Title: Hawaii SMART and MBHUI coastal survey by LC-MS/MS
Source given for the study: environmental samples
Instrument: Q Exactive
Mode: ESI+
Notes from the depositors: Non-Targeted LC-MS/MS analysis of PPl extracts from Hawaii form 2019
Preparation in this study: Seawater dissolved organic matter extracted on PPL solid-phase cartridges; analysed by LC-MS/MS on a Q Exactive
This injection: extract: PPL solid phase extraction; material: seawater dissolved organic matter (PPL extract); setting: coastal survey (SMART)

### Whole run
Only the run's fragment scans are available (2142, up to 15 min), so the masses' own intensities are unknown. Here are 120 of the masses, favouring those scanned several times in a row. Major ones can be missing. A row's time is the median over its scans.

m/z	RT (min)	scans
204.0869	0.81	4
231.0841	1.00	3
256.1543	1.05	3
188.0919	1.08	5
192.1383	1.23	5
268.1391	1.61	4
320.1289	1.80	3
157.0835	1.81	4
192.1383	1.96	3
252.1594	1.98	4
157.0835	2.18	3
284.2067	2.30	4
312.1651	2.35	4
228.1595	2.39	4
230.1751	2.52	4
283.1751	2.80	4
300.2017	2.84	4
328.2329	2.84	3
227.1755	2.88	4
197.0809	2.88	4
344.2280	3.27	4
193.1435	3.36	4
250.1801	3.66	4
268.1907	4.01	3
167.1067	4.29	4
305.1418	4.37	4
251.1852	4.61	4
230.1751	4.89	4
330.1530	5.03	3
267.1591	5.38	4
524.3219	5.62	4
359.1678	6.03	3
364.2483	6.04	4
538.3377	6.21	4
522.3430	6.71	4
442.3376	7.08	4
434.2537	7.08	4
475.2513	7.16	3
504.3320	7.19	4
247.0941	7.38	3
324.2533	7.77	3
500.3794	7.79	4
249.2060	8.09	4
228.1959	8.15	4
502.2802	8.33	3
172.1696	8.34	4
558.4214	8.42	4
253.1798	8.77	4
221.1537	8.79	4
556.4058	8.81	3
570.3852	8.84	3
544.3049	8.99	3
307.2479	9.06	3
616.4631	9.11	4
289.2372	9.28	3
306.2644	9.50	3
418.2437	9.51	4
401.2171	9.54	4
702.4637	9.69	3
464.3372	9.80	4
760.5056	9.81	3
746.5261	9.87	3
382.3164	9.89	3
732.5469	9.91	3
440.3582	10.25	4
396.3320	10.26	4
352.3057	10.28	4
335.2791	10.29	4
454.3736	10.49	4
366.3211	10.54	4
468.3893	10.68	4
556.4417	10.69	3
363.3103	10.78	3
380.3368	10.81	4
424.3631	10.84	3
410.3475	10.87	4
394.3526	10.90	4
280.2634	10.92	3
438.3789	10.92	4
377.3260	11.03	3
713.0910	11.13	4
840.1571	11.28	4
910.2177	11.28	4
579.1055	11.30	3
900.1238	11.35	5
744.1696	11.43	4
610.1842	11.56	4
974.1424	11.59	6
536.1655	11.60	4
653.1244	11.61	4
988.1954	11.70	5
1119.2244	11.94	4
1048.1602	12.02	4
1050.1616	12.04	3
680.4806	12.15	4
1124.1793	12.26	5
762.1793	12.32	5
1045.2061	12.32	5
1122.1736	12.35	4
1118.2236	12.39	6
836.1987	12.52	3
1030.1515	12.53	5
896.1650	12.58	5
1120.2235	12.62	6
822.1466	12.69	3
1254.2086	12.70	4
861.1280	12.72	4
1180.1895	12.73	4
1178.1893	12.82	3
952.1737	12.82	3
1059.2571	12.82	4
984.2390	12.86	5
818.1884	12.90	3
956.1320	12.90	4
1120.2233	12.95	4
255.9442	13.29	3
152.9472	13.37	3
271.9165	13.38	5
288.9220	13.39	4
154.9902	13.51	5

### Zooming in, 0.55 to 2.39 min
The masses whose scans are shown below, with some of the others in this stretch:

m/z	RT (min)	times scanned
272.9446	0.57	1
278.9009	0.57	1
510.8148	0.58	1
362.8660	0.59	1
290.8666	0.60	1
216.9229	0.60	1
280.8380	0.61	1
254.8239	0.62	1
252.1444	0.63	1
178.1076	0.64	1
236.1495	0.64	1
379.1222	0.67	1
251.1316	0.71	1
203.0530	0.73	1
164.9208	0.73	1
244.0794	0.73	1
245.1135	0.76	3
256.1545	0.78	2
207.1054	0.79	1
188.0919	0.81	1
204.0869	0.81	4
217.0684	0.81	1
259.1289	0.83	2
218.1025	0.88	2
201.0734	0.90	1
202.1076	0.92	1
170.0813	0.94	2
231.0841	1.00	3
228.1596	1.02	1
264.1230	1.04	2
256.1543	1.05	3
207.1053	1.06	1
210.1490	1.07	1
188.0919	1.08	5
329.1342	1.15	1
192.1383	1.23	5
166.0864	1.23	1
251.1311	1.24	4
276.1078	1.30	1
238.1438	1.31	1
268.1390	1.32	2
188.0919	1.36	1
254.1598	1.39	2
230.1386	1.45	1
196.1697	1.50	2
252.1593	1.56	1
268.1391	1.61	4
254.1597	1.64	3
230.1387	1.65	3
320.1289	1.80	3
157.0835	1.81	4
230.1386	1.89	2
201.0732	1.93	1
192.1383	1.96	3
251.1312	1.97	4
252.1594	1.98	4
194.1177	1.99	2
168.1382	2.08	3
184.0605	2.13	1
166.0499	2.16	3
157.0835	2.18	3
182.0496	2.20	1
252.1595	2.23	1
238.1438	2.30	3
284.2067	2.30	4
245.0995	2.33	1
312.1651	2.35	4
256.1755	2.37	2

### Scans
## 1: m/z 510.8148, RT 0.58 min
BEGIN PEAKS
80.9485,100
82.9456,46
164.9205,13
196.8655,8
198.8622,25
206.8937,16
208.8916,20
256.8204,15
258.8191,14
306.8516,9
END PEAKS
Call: Reads as inorganic or metal-containing ion. Estimated probability 0.65.

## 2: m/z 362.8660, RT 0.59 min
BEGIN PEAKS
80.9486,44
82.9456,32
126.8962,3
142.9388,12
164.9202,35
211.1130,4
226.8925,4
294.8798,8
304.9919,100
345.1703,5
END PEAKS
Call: Reads as inorganic or metal-containing ion. Estimated probability 0.80.

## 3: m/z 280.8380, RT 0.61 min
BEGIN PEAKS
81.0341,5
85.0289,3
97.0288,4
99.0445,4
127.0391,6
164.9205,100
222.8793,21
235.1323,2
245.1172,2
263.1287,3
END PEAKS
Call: Reads as inorganic or metal-containing ion. Estimated probability 0.80.

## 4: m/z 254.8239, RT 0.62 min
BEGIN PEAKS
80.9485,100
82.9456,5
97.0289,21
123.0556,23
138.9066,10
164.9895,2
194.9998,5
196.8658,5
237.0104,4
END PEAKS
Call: Probably not a sample metabolite as such: salt cluster ion, Cl4Na5+. Estimated probability 0.96.

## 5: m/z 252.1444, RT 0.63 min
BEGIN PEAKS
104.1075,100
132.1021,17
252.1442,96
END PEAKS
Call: C10H22NO6+; most likely C10H22NO6 as [M]+. No structure assigned. Estimated probability 0.80.
Candidates for C10H22NO6 [M]+, with the chance of each:
C[N+](C)(C)CCOC(=O)C(O)C(O)C(O)CO (in silico) 0.20
not listed 0.80
Peaks:
104.1075 C5H14NO+
132.1021 C6H14NO2+
252.1442 C10H22NO6+ (precursor)

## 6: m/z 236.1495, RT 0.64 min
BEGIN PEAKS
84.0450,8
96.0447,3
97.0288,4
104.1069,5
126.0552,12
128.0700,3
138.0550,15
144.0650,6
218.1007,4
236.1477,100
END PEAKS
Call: Mass differences fit C5H8O4 to 104.1069. Small ions: 104.1069 C5H14NO+. No confident formula. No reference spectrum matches.

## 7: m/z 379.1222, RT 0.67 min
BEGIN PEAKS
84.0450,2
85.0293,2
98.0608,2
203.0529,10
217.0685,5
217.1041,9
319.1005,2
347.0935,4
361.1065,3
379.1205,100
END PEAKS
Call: Small ions: 84.0450 C4H6NO+. No confident formula. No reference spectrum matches.

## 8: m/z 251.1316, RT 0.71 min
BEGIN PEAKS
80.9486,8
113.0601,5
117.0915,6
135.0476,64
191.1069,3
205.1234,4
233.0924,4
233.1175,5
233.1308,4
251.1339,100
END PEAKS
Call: Small ions: 117.0915 C6H13O2+. Candidate ion formulas, none certain: C11H23O4S+ 0.26. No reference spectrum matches.

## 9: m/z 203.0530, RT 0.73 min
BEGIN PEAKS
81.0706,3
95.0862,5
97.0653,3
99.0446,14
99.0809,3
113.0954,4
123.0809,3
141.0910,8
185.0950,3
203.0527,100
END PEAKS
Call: No confident formula. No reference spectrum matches.

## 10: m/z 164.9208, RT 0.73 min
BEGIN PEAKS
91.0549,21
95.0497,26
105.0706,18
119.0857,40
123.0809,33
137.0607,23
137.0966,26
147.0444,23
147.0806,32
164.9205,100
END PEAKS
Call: No confident formula. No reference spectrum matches.

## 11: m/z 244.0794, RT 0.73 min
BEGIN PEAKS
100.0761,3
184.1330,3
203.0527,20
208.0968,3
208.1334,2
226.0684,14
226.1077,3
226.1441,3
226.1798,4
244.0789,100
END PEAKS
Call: C8H15NNaO6+; most likely C8H15NO6 as [M+Na]+. No structure assigned. Estimated probability 0.75.
Peaks:
100.0761 C5H10NO+
203.0527 C6H12NaO6+
226.0684 C8H13NNaO5+
244.0789 C8H15NNaO6+ (precursor)

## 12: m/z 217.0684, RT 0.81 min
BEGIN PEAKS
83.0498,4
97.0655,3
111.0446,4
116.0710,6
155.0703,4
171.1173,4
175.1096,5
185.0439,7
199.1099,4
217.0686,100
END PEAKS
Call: No confident formula. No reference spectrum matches.

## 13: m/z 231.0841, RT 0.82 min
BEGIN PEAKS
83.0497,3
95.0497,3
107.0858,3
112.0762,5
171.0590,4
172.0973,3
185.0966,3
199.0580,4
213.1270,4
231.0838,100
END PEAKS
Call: Tentative composition C8H16NaO6+. This scan alone may not settle the call.

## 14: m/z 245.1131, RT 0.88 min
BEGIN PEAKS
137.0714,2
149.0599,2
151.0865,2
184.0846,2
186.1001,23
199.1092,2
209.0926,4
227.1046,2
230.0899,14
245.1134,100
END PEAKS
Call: Likely Palythine, COC1=C(NCC(=O)O)CC(O)(CO)CC1=N (C10H16N2O5, [M+H]+). Estimated probability 0.77. Class: Carboxylic acids and derivatives.
Candidates for C10H16N2O5 [M+H]+, with the chance of each:
Palythine, COC1=C(NCC(=O)O)CC(O)(CO)CC1=N 0.77
not listed 0.23
Peaks:
137.0714 C7H9N2O+
149.0599 C9H9O2+
151.0865 C8H11N2O+
209.0926 C10H13N2O3+
230.0899 C9H14N2O5+•
245.1134 C10H17N2O5+ (precursor)

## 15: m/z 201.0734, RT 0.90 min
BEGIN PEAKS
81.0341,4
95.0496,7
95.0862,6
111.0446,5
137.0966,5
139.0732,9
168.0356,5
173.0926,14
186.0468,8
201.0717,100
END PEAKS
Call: No confident formula. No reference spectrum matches.

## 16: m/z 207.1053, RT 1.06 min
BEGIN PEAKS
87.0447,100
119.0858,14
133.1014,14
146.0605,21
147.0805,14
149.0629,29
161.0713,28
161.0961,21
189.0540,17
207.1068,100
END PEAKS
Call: Candidate ion formulas, none certain: C9H19O3S+ 0.62. If right, neutral C9H18O3S, [M+H]+. Assuming C9H19O3S+: fragments: 149.0629 C6H13O2S+, 119.0858 C9H11+, 87.0447 C4H7O2+. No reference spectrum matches.

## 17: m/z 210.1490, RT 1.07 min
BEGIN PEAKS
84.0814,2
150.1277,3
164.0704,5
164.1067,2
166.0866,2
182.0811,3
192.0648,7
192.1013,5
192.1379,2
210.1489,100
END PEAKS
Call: C12H20NO2+; most likely C12H19NO2 as [M+H]+. No structure assigned. Estimated probability 0.81.
Peaks:
84.0814 C5H10N+
150.1277 C10H16N+
164.1067 C10H14NO+
166.0866 C9H12NO2+
192.1379 C12H18NO+
210.1489 C12H20NO2+ (precursor)

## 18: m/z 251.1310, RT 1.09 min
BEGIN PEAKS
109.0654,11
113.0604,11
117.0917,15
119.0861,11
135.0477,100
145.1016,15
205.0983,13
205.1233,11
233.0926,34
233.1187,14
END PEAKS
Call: Small ions: 145.1016 C11H13+, 119.0861 C9H11+, 117.0917 C6H13O2+. No confident formula. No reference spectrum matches.

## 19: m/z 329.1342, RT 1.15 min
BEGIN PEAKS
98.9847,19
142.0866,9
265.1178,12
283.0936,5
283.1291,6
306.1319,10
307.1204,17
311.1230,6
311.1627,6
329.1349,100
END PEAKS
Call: Tentative composition C14H21N2O7+. This scan alone may not settle the call. Estimated probability 0.81.
Candidates, with the chance of each:
CC=C(N=C1CC(O)(CO)CC(NCC(=O)O)=C1OC)C(=O)O as [M+H]+ 0.14
CC=C(NC1=C(OC)C(=NCC(=O)O)CC(O)(CO)C1)C(=O)O as [M+H]+ 0.11
COC1=C(NC(C(=O)O)C(C)O)CC(CO)=CC1=NCC(=O)O as [M+H]+ 0.04
Porphyra-334, COC1=C(NC(C(=O)O)C(C)O)CC(O)(CO)CC1=NCC(=O)O as [M+H-H2O]+ 0.04
not listed 0.67
Peaks:
142.0866 C7H12NO2+
283.0936 C12H15N2O6+
283.1291 C13H19N2O5+
329.1349 C14H21N2O7+ (precursor)

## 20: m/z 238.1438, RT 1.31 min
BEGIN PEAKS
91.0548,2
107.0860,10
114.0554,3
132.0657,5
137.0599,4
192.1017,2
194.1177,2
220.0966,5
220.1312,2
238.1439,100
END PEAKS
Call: Tentative composition C13H20NO3+. Estimated probability 0.88.
Peaks:
91.0548 C7H7+
107.0860 C8H11+
114.0554 C5H8NO2+
132.0657 C5H10NO3+
137.0599 C8H9O2+
192.1017 C11H14NO2+
194.1177 C11H16NO2+
238.1439 C13H20NO3+ (precursor)

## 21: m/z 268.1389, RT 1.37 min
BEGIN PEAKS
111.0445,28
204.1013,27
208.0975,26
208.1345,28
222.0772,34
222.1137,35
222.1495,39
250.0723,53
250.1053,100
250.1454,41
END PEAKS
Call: Tentative composition C10H22NO7+. This scan alone may not settle the call.

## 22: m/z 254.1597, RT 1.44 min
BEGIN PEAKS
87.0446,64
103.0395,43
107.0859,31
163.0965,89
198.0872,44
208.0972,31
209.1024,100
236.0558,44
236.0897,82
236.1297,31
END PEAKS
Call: The ion is C10H24NO6+. This scan alone may not settle the call.

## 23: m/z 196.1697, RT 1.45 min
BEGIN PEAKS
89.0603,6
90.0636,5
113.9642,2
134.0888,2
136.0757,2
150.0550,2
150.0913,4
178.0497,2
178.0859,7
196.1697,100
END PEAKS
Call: Tentative composition C12H22NO+. The call may need more than this one scan.

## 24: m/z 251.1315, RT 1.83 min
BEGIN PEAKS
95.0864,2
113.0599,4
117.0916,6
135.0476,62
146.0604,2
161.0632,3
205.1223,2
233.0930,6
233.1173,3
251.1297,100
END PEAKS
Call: Small ions: 117.0916 C6H13O2+. Candidate ion formulas, none certain: C11H23O4S+ 0.19. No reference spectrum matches.

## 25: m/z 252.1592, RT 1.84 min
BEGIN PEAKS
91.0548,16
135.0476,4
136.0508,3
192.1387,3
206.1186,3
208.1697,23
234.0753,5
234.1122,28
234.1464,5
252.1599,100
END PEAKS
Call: Tentative composition C14H22NO3+.

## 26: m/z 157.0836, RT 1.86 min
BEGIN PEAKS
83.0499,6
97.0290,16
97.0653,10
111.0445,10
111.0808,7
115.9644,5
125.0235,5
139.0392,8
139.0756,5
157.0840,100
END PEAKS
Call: Small ions: 111.0445 C6H7O2+, 97.0290 C5H5O2+, 83.0499 C5H7O+. No confident formula. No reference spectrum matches.

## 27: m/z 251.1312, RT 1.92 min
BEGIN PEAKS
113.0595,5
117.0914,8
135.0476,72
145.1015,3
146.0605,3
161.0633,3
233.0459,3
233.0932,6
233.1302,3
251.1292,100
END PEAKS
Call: Small ions: 117.0914 C6H13O2+. Candidate ion formulas, none certain: C11H23O4S+ 0.39. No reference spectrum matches.

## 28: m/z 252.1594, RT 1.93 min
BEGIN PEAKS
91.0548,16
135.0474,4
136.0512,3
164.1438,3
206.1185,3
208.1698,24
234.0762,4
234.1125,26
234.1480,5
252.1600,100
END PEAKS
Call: Tentative composition C14H22NO3+. Estimated probability 0.79.
Peaks:
91.0548 C7H7+
136.0512 C8H8O2+•
164.1438 C11H18N+
206.1185 C12H16NO2+
208.1698 C13H22NO+
252.1600 C14H22NO3+ (precursor)

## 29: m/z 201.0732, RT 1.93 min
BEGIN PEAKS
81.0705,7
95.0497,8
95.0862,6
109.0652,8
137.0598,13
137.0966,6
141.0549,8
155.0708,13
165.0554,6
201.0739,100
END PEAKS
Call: No confident formula. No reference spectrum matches.

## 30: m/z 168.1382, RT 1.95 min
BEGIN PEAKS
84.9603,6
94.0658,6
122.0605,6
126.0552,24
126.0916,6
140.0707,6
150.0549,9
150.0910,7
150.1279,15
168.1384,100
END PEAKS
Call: C10H18NO+; most likely C10H17NO as [M+H]+. No structure assigned.

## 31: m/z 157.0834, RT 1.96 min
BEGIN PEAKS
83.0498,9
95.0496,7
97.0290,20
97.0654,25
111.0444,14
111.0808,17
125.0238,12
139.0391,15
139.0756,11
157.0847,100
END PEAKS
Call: Small ions: 111.0444 C6H7O2+, 97.0290 C5H5O2+, 83.0498 C5H7O+. No confident formula. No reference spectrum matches.

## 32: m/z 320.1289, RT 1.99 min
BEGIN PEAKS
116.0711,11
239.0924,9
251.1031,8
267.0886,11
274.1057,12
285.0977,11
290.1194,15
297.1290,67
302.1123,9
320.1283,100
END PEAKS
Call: Mass differences fit CH2O to 290.1194. Small ions: 116.0711 C5H10NO2+. No confident formula. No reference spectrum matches.

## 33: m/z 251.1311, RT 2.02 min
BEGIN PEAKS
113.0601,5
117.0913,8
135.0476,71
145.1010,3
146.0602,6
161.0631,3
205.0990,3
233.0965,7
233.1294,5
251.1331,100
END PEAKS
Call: Small ions: 117.0913 C6H13O2+. Candidate ion formulas, none certain: C11H23O4S+ 0.38. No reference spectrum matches.

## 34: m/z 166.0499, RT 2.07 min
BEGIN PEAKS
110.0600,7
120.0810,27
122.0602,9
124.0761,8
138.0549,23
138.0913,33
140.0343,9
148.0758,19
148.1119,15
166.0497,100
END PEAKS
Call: Tentative composition C8H8NO3+.

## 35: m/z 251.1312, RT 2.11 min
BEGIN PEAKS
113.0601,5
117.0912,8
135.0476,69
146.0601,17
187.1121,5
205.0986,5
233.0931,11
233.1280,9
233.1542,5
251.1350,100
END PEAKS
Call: Small ions: 117.0912 C6H13O2+. Candidate ion formulas, none certain: C11H23O4S+ 0.25. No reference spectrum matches.

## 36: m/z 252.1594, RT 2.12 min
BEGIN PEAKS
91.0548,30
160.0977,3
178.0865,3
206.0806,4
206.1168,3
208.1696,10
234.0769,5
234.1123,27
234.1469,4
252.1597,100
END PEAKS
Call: Tentative composition C14H22NO3+. Estimated probability 0.65.
Peaks:
91.0548 C7H7+
160.0977 C7H14NO3+
178.0865 C10H12NO2+
208.1696 C13H22NO+
252.1597 C14H22NO3+ (precursor)

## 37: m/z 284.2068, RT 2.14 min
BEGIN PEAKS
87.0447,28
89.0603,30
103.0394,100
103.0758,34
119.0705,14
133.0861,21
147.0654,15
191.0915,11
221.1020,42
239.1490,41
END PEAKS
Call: C12H30NO6+; most likely C12H26O6 as [M+NH4]+. No structure assigned. Estimated probability 0.89.
Peaks:
87.0447 C4H7O2+
89.0603 C4H9O2+
103.0394 C4H7O3+
103.0758 C5H11O2+
119.0705 C5H11O3+
133.0861 C6H13O3+
147.0654 C6H11O4+
239.1490 C10H23O6+

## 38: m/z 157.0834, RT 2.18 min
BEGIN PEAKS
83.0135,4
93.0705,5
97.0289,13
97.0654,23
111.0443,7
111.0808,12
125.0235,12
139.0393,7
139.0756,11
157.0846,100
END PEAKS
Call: Small ions: 111.0443 C6H7O2+, 97.0289 C5H5O2+. No confident formula. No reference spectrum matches.

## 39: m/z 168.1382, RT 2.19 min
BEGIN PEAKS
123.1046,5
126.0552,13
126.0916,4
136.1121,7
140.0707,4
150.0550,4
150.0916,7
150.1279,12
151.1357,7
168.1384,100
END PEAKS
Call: C10H18NO+; most likely C10H17NO as [M+H]+. No structure assigned. Estimated probability 0.82.
Candidates for C10H17NO [M+H]+, with the chance of each:
Buccoxime, CC12CCCC(C)(CC1)C2=NO 0.07
CC1=CC(=NO)C(C(C)C)CC1 0.03
not listed 0.90
Peaks:
126.0916 C7H12NO+
136.1121 C9H14N+
150.1279 C10H16N+
168.1384 C10H18NO+ (precursor)

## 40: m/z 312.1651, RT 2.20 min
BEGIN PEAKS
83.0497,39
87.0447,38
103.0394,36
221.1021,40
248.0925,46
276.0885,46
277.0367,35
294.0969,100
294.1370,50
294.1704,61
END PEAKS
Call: Tentative composition C12H26NO8+. The call may need more than this one scan.

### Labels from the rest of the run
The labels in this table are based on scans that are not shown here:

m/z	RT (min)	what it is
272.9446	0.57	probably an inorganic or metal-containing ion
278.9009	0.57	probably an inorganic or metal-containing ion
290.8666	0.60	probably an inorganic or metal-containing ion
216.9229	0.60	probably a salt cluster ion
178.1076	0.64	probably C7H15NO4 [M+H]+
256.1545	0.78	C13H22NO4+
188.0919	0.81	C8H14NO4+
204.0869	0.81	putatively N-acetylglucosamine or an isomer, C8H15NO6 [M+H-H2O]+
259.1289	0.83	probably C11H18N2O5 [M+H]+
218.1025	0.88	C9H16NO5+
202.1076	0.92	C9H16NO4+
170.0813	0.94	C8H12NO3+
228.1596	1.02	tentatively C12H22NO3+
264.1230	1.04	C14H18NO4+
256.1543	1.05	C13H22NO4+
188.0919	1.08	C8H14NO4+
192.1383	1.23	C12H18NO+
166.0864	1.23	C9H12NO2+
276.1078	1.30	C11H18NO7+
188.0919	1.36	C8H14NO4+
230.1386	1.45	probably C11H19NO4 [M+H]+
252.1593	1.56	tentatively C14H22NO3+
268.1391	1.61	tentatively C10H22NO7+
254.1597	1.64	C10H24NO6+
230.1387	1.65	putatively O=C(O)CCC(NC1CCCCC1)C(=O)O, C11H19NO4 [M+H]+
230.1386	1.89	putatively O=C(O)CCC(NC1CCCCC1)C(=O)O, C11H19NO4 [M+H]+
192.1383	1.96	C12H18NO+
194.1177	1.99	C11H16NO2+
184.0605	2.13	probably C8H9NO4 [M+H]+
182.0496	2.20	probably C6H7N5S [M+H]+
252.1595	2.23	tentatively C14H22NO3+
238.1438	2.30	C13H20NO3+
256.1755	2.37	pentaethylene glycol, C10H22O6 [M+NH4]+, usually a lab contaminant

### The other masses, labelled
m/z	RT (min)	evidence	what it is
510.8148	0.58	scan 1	probably an inorganic or metal-containing ion
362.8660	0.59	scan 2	probably an inorganic or metal-containing ion
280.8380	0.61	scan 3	probably an inorganic or metal-containing ion
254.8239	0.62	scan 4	probably a salt cluster ion
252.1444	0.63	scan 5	probably C10H22NO6 [M]+
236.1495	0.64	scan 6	not assigned
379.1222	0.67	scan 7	not assigned
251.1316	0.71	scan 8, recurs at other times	not assigned (perhaps background, or a peak's tail)
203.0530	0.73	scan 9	not assigned
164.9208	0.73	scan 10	not assigned
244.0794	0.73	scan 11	probably C8H15NO6 [M+Na]+
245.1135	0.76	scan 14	likely Palythine, C10H16N2O5 [M+H]+
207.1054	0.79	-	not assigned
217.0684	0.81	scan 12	not assigned
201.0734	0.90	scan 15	not assigned
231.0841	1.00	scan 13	tentatively C8H16NaO6+
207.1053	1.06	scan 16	not assigned
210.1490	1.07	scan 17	probably C12H19NO2 [M+H]+
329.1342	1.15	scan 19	tentatively C14H21N2O7+
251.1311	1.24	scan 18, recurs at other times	not assigned (perhaps background, or a peak's tail)
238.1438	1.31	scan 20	tentatively C13H20NO3+
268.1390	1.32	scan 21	tentatively C10H22NO7+
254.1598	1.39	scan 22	probably C10H24NO6+
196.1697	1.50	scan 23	tentatively C12H22NO+
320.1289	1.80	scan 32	not assigned
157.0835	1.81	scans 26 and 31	not assigned
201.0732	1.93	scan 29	not assigned
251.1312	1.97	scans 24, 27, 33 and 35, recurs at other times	not assigned (perhaps background, or a peak's tail)
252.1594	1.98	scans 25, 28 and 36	tentatively C14H22NO3+
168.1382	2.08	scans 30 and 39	probably C10H17NO [M+H]+
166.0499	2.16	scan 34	tentatively C8H8NO3+
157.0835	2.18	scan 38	not assigned
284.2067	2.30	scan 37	probably C12H26O6 [M+NH4]+
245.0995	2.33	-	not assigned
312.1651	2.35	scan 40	tentatively C12H26NO8+